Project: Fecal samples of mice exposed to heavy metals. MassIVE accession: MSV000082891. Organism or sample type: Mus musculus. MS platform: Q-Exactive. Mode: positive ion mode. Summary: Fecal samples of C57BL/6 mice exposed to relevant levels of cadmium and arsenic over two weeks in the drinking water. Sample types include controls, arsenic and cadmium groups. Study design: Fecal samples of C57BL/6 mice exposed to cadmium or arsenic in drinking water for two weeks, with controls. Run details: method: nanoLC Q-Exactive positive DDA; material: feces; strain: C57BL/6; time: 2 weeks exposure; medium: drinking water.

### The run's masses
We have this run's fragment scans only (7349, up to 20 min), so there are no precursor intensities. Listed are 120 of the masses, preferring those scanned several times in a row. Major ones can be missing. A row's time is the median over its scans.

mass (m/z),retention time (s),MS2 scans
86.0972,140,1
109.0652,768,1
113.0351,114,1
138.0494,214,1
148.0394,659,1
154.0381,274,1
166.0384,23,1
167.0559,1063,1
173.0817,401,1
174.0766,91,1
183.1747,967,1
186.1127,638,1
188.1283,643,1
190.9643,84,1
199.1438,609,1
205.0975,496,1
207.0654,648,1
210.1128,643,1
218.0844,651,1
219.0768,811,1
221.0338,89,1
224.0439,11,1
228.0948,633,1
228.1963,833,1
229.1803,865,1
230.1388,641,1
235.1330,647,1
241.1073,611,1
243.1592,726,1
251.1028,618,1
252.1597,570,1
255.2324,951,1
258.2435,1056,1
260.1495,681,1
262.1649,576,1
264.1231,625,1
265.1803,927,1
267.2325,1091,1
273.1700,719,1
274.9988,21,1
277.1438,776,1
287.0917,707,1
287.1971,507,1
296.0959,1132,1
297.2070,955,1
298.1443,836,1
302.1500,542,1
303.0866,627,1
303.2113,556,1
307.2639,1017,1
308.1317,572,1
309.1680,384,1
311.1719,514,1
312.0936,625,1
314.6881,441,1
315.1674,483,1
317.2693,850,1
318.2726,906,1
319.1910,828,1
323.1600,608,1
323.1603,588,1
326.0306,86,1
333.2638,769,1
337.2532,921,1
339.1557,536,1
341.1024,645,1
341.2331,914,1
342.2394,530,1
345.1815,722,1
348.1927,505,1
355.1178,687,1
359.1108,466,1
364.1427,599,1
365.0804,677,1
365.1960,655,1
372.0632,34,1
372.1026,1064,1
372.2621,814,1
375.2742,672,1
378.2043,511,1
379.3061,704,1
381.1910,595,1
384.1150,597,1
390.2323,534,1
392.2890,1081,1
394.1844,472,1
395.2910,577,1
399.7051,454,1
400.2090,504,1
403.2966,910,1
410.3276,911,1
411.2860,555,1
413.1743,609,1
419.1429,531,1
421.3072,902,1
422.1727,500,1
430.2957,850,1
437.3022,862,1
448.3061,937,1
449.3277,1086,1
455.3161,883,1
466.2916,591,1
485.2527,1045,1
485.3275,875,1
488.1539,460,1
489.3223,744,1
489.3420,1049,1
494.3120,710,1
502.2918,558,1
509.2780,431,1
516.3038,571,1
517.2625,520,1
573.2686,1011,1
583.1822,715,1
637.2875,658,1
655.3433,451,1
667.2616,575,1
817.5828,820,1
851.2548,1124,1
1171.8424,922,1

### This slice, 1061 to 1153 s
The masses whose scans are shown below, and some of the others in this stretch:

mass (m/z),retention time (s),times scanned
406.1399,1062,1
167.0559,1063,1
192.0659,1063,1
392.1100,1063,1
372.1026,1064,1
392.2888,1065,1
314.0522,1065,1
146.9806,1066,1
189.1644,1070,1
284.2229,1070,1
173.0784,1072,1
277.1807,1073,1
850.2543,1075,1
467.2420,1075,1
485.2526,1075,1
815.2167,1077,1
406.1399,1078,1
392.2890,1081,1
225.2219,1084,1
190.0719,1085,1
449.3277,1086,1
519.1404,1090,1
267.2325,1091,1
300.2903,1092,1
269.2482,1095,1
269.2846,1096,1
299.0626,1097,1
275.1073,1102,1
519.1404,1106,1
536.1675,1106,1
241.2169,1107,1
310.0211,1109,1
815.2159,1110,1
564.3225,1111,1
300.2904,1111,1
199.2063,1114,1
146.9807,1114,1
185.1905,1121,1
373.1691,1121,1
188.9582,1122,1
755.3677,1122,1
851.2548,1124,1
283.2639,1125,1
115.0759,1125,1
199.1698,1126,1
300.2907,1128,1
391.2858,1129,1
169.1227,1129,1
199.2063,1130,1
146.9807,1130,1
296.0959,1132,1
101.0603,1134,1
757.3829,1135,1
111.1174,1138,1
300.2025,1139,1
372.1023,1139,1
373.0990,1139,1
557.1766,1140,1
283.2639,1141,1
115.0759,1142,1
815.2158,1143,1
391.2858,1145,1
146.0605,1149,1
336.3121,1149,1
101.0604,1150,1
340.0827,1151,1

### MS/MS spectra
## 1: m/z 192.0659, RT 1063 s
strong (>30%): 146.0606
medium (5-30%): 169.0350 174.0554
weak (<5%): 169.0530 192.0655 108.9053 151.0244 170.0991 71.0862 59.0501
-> [M+H]+ of C10H9NO3; a weak lead is (2-oxo-2,3-dihydro-1H-indol-3-yl)acetic acid, O=C(O)CC1C(O)=Nc2ccccc21 or something close to it. Confidence 0.66. Class: Indoles and derivatives.
Candidates for C10H9NO3 [M+H]+, with the chance of each:
  (2-oxo-2,3-dihydro-1H-indol-3-yl)acetic acid, O=C(O)CC1C(O)=Nc2ccccc21 (38%)
  4-hydroxy-1,2-dihydroquinoline-2-carboxylic acid, O=C(O)C1C=C(O)c2ccccc2N1 (3%)
  not listed (59%)
Peak formulas, by exact mass:
  146.0606: C9H8NO+ (CH2O2 lost)
  174.0554: C10H8NO2+ (H2O lost)
  192.0655: precursor

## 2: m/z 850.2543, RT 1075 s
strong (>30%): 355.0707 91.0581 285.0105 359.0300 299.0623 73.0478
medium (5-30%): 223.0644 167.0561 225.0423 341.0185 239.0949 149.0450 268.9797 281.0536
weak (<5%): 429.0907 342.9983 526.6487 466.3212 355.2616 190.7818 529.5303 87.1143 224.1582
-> Likely siloxane background ion. Confidence 0.95.

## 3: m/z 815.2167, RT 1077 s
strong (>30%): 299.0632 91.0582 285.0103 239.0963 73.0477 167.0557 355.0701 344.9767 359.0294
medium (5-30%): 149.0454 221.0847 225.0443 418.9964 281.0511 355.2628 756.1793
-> Likely siloxane background ion. Confidence 0.95.

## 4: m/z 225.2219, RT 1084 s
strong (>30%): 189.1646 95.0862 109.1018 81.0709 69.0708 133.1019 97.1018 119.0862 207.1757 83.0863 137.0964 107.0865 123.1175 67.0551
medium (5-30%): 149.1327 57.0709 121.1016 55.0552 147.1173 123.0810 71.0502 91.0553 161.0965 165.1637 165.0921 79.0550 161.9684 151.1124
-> The ion is C15H29O+. Confidence 1.00.
Peak formulas, by exact mass:
  55.0552: C4H7+
  57.0709: C4H9+
  67.0551: C5H7+
  69.0708: C5H9+
  71.0502: C4H7O+
  79.0550: C6H7+
  81.0709: C6H9+
  83.0863: C6H11+
  95.0862: C7H11+
  97.1018: C7H13+
  107.0865: C8H11+
  109.1018: C8H13+
  121.1016: C9H13+
  123.1175: C9H15+
  165.1637: C12H21+ (C3H8O lost)

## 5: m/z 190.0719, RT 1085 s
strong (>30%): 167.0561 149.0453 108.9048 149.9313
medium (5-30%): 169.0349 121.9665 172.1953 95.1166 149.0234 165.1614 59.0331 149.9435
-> Likely siloxane background ion. Confidence 0.95.

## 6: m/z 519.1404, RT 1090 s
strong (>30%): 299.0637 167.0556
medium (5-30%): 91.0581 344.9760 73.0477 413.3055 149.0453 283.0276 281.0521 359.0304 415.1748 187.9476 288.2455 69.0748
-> Likely siloxane background ion. Confidence 0.95.

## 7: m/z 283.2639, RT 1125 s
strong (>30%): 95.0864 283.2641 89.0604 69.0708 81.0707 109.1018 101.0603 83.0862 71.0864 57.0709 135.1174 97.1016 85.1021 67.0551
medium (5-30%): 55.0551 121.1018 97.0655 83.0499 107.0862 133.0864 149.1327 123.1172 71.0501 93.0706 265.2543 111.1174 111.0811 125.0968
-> The ion is C18H35O2+. Confidence 1.00.
Peak formulas, by exact mass:
  55.0551: C4H7+
  57.0709: C4H9+
  67.0551: C5H7+
  69.0708: C5H9+
  71.0501: C4H7O+
  71.0864: C5H11+
  81.0707: C6H9+
  83.0499: C5H7O+
  83.0862: C6H11+
  85.1021: C6H13+
  93.0706: C7H9+
  95.0864: C7H11+
  97.0655: C6H9O+
  97.1016: C7H13+
  101.0603: C5H9O2+
  107.0862: C8H11+
  109.1018: C8H13+
  111.0811: C7H11O+
  111.1174: C8H15+
  121.1018: C9H13+
  123.1172: C9H15+
  125.0968: C8H13O+
  135.1174: C10H15+
  149.1327: C11H17+
  265.2543: C18H33O+ (H2O lost)
  283.2641: precursor

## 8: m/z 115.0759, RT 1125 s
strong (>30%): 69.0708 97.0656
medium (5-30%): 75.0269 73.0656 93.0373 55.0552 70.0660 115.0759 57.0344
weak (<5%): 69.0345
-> Best formula C6H10O2 as [M+H]+; not identified further.
Peak formulas, by exact mass:
  55.0552: C4H7+ (C2H4O2 lost)
  57.0344: C3H5O+ (C3H6O lost)
  69.0345: C4H5O+ (C2H6O lost)
  69.0708: C5H9+ (CH2O2 lost)
  73.0656: C4H9O+ (C2H2O lost)
  97.0656: C6H9O+ (H2O lost)
  115.0759: precursor

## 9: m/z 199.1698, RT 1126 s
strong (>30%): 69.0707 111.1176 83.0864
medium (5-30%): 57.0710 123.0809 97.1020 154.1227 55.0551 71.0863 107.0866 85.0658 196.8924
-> The ion is C12H23O2+. Confidence 1.00.
Peak formulas, by exact mass:
  55.0551: C4H7+
  57.0710: C4H9+
  69.0707: C5H9+
  71.0863: C5H11+
  83.0864: C6H11+
  85.0658: C5H9O+
  97.1020: C7H13+
  107.0866: C8H11+
  111.1176: C8H15+ (C4H8O2 lost)

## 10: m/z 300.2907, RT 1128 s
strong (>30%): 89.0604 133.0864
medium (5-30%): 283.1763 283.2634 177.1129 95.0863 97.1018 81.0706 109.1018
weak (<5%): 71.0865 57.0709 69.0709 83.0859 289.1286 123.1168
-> The ion is C18H38NO2+. Confidence 1.00.
Peak formulas, by exact mass:
  81.0706: C6H9+
  95.0863: C7H11+
  97.1018: C7H13+
  109.1018: C8H13+
  283.2634: C18H35O2+ (NH3 lost)

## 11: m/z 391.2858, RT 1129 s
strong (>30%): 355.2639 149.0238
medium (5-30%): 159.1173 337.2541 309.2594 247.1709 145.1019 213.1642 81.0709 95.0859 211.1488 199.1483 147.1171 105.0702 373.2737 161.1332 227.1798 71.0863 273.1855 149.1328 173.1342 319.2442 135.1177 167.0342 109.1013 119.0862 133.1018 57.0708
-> The ion is C24H39O4+. Confidence 1.00. Class: Steroids and steroid derivatives.
Peak formulas, by exact mass:
  57.0708: C4H9+
  71.0863: C5H11+
  81.0709: C6H9+
  95.0859: C7H11+
  105.0702: C8H9+
  109.1013: C8H13+
  119.0862: C9H11+
  133.1018: C10H13+
  135.1177: C10H15+
  145.1019: C11H13+
  147.1171: C11H15+
  149.0238: C8H5O3+
  149.1328: C11H17+
  159.1173: C12H15+
  161.1332: C12H17+
  167.0342: C8H7O4+
  173.1342: C13H17+
  199.1483: C15H19+
  211.1488: C16H19+
  213.1642: C16H21+
  227.1798: C17H23+
  247.1709: C16H23O2+
  273.1855: C18H25O2+
  309.2594: C23H33+
  319.2442: C24H31+
  337.2541: C24H33O+ (3 H2O lost)
  355.2639: C24H35O2+ (2 H2O lost)
  373.2737: C24H37O3+ (H2O lost)

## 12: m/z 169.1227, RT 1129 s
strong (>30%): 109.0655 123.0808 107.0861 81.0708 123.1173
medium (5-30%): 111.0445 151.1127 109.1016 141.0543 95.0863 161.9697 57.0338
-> The ion is C10H17O2+. Confidence 1.00.
Peak formulas, by exact mass:
  57.0338: C3H5O+
  81.0708: C6H9+ (C4H8O2 lost)
  95.0863: C7H11+ (C3H6O2 lost)
  107.0861: C8H11+ (C2H6O2 lost)
  109.0655: C7H9O+ (C3H8O lost)
  109.1016: C8H13+ (C2H4O2 lost)
  111.0445: C6H7O2+ (C4H10 lost)
  123.0808: C8H11O+ (C2H6O lost)
  123.1173: C9H15+ (CH2O2 lost)
  151.1127: C10H15O+ (H2O lost)

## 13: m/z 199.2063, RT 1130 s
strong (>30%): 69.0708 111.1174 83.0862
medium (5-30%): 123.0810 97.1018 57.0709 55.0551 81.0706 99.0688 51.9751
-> Likely formula C13H26O ([M+H]+, ion C13H27O+). Confidence 0.96.
Peak formulas, by exact mass:
  55.0551: C4H7+
  57.0709: C4H9+
  69.0708: C5H9+
  81.0706: C6H9+
  83.0862: C6H11+
  97.1018: C7H13+
  111.1174: C8H15+ (C5H12O lost)

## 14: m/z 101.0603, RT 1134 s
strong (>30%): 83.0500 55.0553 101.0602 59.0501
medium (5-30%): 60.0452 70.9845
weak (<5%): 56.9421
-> Likely formula C5H8O2 ([M+H]+, ion C5H9O2+). Confidence 1.00. Class: Lactones.
Candidates for C5H8O2 [M+H]+, with the chance of each:
  Gamma-Valerolactone, CC1CCC(=O)O1 (27%)
  4-ethyloxetan-2-one, CCC1CC(=O)O1 (4%)
  5-valerolactone, O=C1CCCCO1 (4%)
  pent-2-enoic acid, CCC=CC(=O)O (4%)
  not listed (61%)
Peak formulas, by exact mass:
  55.0553: C4H7+ (CH2O2 lost)
  59.0501: C3H7O+ (C2H2O lost)
  83.0500: C5H7O+ (H2O lost)
  101.0602: precursor

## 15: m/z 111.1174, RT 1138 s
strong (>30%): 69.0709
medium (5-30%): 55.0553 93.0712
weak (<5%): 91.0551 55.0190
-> The ion is C8H15+. May be an in-source fragment. Confidence 1.00.
Peak formulas, by exact mass:
  55.0553: C4H7+ (C4H8 lost)
  69.0709: C5H9+ (C3H6 lost)

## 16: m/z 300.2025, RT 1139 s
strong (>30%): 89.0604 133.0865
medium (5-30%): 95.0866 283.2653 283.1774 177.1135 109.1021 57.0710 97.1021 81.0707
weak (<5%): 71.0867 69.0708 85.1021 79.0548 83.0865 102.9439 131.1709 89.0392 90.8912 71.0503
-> C12H26O7, seen as [M+NH4]+; assigned to Hexaethylene glycol, OCCOCCOCCOCCOCCOCCO. Confidence 0.90. Class: Organooxygen compounds.
Candidates for C12H26O7 [M+NH4]+, with the chance of each:
  Hexaethylene glycol, OCCOCCOCCOCCOCCOCCO (90%)
  not listed (10%)
Peak formulas, by exact mass:
  57.0710: C4H9+
  71.0867: C5H11+
  81.0707: C6H9+
  89.0604: C4H9O2+
  95.0866: C7H11+
  97.1021: C7H13+
  109.1021: C8H13+
  133.0865: C6H13O3+
  283.1774: C12H27O7+ (NH3 lost)

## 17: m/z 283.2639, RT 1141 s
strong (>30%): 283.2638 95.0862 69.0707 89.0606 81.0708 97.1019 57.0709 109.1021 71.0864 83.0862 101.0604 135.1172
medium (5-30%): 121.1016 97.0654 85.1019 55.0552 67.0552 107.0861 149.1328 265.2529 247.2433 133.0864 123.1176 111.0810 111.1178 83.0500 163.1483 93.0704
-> Likely formula C18H34O2 ([M+H]+, ion C18H35O2+). Confidence 0.82.
Peak formulas, by exact mass:
  55.0552: C4H7+
  57.0709: C4H9+
  67.0552: C5H7+
  69.0707: C5H9+
  71.0864: C5H11+
  81.0708: C6H9+
  83.0500: C5H7O+
  83.0862: C6H11+
  85.1019: C6H13+
  93.0704: C7H9+
  95.0862: C7H11+
  97.0654: C6H9O+
  97.1019: C7H13+
  101.0604: C5H9O2+
  107.0861: C8H11+
  109.1021: C8H13+
  111.0810: C7H11O+
  111.1178: C8H15+
  121.1016: C9H13+
  123.1176: C9H15+
  135.1172: C10H15+
  149.1328: C11H17+
  247.2433: C18H31+ (2 H2O lost)
  265.2529: C18H33O+ (H2O lost)
  283.2638: precursor

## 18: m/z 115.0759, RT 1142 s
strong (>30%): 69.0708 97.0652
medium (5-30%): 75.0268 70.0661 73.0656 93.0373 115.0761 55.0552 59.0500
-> Level 4: C6H10O2 | [M+H]+.
Peak formulas, by exact mass:
  55.0552: C4H7+ (C2H4O2 lost)
  59.0500: C3H7O+ (C3H4O lost)
  69.0708: C5H9+ (CH2O2 lost)
  73.0656: C4H9O+ (C2H2O lost)
  97.0652: C6H9O+ (H2O lost)
  115.0761: precursor

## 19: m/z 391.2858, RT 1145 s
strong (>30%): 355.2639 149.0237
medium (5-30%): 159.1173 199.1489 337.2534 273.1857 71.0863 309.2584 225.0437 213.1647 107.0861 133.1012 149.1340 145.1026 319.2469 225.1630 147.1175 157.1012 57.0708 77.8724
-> The ion is C24H39O4+. Confidence 0.99. Class: Steroids and steroid derivatives.
Peak formulas, by exact mass:
  57.0708: C4H9+
  71.0863: C5H11+
  107.0861: C8H11+
  133.1012: C10H13+
  145.1026: C11H13+
  147.1175: C11H15+
  149.0237: C8H5O3+
  149.1340: C11H17+
  157.1012: C12H13+
  159.1173: C12H15+
  199.1489: C15H19+
  213.1647: C16H21+
  273.1857: C18H25O2+
  309.2584: C23H33+
  337.2534: C24H33O+ (3 H2O lost)
  355.2639: C24H35O2+ (2 H2O lost)

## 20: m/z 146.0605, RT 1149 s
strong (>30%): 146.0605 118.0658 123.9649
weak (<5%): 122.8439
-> The ion is C9H8NO+. Confidence 1.00.
Peak formulas, by exact mass:
  118.0658: C8H8N+ (CO lost)
  146.0605: precursor

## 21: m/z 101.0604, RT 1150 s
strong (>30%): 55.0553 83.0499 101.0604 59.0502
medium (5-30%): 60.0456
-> Likely formula C5H8O2 ([M+H]+, ion C5H9O2+). Confidence 1.00. Class: Lactones.
Candidates for C5H8O2 [M+H]+, with the chance of each:
  Gamma-Valerolactone, CC1CCC(=O)O1 (27%)
  4-ethyloxetan-2-one, CCC1CC(=O)O1 (4%)
  5-valerolactone, O=C1CCCCO1 (4%)
  pent-2-enoic acid, CCC=CC(=O)O (4%)
  not listed (61%)
Peak formulas, by exact mass:
  55.0553: C4H7+ (CH2O2 lost)
  59.0502: C3H7O+ (C2H2O lost)
  83.0499: C5H7O+ (H2O lost)
  101.0604: precursor

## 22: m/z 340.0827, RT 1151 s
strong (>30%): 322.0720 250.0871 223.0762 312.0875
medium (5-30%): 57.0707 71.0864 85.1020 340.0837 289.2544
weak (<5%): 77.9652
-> Likely formula C18H13NO6 ([M+H]+, ion C18H14NO6+). Confidence 0.84.
Candidates for C18H13NO6 [M+H]+, with the chance of each:
  O=C(O)c1ccc2c(c1)C(=O)N(C(Cc1ccccc1)C(=O)O)C2=O (19%)
  3,4-bis(4-hydroxyphenyl)-1H-pyrrole-2,5-dicarboxylic acid, O=C(O)c1[nH]c(C(=O)O)c(-c2ccc(O)cc2)c1-c1ccc(O)cc1 (10%)
  not listed (71%)
Peak formulas, by exact mass:
  223.0762: C15H11O2+
  250.0871: C16H12NO2+ (C2H2O4 lost)
  312.0875: C17H14NO5+ (CO lost)
  322.0720: C18H12NO5+ (H2O lost)
  340.0837: precursor

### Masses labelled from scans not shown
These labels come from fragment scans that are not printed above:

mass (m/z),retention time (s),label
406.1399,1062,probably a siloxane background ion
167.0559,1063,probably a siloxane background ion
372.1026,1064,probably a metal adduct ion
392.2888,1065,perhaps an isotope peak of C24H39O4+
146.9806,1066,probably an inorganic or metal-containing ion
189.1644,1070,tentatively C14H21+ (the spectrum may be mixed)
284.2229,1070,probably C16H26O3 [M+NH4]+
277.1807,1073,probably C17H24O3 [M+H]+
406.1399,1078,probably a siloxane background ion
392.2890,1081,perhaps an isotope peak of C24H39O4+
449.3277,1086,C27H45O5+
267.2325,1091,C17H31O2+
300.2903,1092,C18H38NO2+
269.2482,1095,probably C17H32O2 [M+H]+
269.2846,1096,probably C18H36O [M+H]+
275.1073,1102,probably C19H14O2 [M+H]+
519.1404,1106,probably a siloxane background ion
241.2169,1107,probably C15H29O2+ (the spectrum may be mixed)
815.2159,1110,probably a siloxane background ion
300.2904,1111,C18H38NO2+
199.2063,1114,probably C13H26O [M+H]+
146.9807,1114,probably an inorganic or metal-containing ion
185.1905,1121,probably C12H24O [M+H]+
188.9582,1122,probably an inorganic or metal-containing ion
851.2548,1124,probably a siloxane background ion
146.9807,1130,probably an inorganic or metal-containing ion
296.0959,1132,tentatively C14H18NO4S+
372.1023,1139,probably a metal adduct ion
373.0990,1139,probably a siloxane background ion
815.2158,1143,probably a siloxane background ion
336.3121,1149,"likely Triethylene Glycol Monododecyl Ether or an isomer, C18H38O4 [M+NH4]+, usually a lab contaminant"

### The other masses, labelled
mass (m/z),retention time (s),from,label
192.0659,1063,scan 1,"tentatively (2-oxo-2,3-dihydro-1H-indol-3-yl)acetic acid or an isomer, C10H9NO3 [M+H]+"
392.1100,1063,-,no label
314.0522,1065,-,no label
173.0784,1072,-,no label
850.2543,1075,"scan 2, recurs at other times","probably a siloxane background ion (perhaps background, or a peak's tail)"
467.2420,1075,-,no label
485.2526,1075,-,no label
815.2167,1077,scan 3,probably a siloxane background ion
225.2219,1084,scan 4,C15H29O+
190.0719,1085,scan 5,probably a siloxane background ion
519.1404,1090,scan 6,probably a siloxane background ion
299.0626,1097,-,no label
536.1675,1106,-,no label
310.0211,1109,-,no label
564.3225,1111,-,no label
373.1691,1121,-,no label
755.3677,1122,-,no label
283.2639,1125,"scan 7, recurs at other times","C18H35O2+ (perhaps background, or a peak's tail)"
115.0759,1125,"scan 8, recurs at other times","probably C6H10O2 [M+H]+ (perhaps background, or a peak's tail)"
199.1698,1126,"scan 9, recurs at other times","C12H23O2+ (perhaps background, or a peak's tail)"
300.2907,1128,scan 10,C18H38NO2+
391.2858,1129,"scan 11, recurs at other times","C24H39O4+ (perhaps background, or a peak's tail)"
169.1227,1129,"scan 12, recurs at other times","C10H17O2+ (perhaps background, or a peak's tail)"
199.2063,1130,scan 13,probably C13H26O [M+H]+
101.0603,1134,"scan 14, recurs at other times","probably C5H8O2 [M+H]+ (perhaps background, or a peak's tail)"
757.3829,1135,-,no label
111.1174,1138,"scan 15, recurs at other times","C8H15+ (perhaps background, or a peak's tail)"
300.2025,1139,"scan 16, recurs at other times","Hexaethylene glycol, C12H26O7 [M+NH4]+, usually a lab contaminant (perhaps background, or a peak's tail)"
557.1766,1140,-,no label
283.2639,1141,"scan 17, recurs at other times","probably C18H34O2 [M+H]+ (perhaps background, or a peak's tail)"
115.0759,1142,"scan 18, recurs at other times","probably C6H10O2 [M+H]+ (perhaps background, or a peak's tail)"
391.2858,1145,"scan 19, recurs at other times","C24H39O4+ (perhaps background, or a peak's tail)"
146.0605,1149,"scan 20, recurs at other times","C9H8NO+ (perhaps background, or a peak's tail)"
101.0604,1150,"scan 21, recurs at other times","probably C5H8O2 [M+H]+ (perhaps background, or a peak's tail)"
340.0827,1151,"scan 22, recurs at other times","probably C18H13NO6 [M+H]+ (perhaps background, or a peak's tail)"